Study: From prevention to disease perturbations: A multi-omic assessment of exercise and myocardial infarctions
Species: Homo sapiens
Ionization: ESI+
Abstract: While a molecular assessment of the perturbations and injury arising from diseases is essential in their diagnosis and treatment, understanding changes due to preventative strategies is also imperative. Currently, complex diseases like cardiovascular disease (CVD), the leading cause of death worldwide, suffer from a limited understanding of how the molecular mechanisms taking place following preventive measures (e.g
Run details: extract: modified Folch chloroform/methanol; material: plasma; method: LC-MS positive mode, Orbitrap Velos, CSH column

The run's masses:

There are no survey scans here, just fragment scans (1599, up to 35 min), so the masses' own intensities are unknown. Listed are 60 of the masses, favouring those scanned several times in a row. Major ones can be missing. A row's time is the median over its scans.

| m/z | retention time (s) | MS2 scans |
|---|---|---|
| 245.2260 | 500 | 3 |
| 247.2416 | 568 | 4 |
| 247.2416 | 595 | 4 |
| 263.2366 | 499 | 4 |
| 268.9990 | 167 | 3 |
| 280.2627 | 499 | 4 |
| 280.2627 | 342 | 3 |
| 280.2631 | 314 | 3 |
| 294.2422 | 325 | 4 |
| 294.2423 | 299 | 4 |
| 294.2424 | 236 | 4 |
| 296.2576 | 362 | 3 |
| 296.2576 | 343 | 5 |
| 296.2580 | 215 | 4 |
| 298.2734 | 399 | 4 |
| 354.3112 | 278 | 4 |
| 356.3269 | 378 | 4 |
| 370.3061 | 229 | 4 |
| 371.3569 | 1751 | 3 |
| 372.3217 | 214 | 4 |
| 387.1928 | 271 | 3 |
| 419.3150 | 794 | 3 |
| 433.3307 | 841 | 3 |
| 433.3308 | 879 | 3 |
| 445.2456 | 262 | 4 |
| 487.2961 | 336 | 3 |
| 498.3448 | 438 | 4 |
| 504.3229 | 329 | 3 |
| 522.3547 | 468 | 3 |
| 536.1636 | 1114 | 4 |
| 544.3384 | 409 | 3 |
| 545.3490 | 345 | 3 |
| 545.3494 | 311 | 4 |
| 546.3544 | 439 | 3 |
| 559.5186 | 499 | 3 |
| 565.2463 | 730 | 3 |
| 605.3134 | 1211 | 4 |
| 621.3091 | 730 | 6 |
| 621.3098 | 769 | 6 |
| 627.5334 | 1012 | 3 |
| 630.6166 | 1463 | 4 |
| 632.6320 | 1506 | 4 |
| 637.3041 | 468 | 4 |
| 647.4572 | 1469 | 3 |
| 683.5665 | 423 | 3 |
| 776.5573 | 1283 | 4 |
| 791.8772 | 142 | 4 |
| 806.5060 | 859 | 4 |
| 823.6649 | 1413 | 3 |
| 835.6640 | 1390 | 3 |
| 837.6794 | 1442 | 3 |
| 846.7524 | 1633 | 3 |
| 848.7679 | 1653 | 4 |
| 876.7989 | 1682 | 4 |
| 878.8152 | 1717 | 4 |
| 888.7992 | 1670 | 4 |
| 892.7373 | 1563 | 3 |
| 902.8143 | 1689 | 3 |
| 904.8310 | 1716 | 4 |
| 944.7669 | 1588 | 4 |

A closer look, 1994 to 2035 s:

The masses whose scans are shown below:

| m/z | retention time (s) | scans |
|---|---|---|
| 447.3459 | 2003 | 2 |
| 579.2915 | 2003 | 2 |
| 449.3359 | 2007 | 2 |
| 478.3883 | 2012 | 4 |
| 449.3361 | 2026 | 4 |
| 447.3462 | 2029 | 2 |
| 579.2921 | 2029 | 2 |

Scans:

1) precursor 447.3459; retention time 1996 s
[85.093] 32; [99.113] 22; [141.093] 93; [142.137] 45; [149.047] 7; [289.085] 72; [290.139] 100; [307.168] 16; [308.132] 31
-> Tentative composition C28H47O4+. This scan alone may not settle the call. Much of the strong signal is not assigned to this ion.

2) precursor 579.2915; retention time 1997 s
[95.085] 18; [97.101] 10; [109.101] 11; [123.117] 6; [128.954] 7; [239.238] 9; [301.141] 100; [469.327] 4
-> Tentative composition C32H44NaO8+. (p = 0.59).
Peaks: m/z 301.141 C16H22NaO4+ | m/z 123.117 C9H15+ | m/z 109.101 C8H13+ | m/z 97.101 C7H13+ | m/z 95.085 C7H11+

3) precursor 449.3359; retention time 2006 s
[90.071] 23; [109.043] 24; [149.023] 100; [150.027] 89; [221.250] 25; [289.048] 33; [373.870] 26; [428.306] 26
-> Tentative composition C26H45N2O4+.

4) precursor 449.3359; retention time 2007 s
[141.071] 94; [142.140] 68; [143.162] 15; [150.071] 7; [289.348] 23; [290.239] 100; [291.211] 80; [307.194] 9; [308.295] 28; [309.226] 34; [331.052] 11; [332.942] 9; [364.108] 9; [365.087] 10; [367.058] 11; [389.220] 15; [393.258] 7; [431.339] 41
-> Tentative composition C26H45N2O4+. This scan alone may not settle the call. Much of the strong signal is not assigned to this ion.

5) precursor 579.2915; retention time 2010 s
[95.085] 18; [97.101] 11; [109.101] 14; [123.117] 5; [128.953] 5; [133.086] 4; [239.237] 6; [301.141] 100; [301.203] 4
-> Tentative composition C32H44NaO8+. (p = 0.59).
Peaks: m/z 301.141 C16H22NaO4+ | m/z 239.237 C16H31O+ | m/z 123.117 C9H15+ | m/z 109.101 C8H13+ | m/z 97.101 C7H13+ | m/z 95.085 C7H11+

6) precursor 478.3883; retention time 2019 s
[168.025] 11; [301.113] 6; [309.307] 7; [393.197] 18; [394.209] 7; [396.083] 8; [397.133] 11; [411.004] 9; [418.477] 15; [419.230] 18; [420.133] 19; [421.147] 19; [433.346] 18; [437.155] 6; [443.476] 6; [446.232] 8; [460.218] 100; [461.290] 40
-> Tentative composition C29H52NO4+. Much of the strong signal is not assigned to this ion.

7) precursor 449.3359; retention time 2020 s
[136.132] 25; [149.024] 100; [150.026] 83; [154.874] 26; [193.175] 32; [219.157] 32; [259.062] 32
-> Tentative composition C26H45N2O4+. This scan alone may not settle the call.

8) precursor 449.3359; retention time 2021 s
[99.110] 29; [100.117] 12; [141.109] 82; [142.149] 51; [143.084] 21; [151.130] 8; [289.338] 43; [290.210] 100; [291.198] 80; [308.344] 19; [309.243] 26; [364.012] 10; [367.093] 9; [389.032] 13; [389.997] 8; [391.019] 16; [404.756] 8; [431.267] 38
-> Tentative composition C26H45N2O4+. This scan alone may not settle the call.

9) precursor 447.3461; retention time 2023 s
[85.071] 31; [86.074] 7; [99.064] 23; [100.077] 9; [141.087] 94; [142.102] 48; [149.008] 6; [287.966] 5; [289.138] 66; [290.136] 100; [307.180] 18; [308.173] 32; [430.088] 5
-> Tentative composition C28H47O4+. This scan alone may not settle the call. Much of the strong signal is not assigned to this ion.

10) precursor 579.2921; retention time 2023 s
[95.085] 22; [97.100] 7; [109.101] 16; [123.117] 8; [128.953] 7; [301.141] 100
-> Tentative composition C32H44NaO8+. (p = 0.59).
Peaks: m/z 301.141 C16H22NaO4+ | m/z 123.117 C9H15+ | m/z 109.101 C8H13+ | m/z 97.100 C7H13+ | m/z 95.085 C7H11+

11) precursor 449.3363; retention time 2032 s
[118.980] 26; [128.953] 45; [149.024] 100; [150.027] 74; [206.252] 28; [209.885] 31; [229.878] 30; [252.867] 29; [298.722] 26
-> Tentative composition C26H45N2O4+. This scan alone may not settle the call.

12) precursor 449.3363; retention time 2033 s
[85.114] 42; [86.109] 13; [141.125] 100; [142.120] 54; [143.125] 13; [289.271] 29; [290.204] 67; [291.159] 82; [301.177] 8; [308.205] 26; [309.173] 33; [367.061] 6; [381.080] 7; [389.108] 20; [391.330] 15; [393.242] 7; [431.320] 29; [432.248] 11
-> Tentative composition C26H45N2O4+. This scan alone may not settle the call. Much of the strong signal is not assigned to this ion.

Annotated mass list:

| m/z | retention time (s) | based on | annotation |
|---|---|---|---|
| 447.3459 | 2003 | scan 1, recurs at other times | tentatively C28H47O4+ (the spectrum may be mixed) (perhaps background, or a peak's tail) |
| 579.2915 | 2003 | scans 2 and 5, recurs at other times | tentatively C32H44NaO8+ (perhaps background, or a peak's tail) |
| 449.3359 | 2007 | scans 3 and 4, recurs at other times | tentatively C26H45N2O4+ (perhaps background, or a peak's tail) |
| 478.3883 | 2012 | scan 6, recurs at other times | tentatively C29H52NO4+ (the spectrum may be mixed) (perhaps background, or a peak's tail) |
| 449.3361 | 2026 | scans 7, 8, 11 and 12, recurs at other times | tentatively C26H45N2O4+ (perhaps background, or a peak's tail) |
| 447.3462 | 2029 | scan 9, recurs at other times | tentatively C28H47O4+ (the spectrum may be mixed) (perhaps background, or a peak's tail) |
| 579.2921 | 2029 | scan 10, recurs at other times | tentatively C32H44NaO8+ (perhaps background, or a peak's tail) |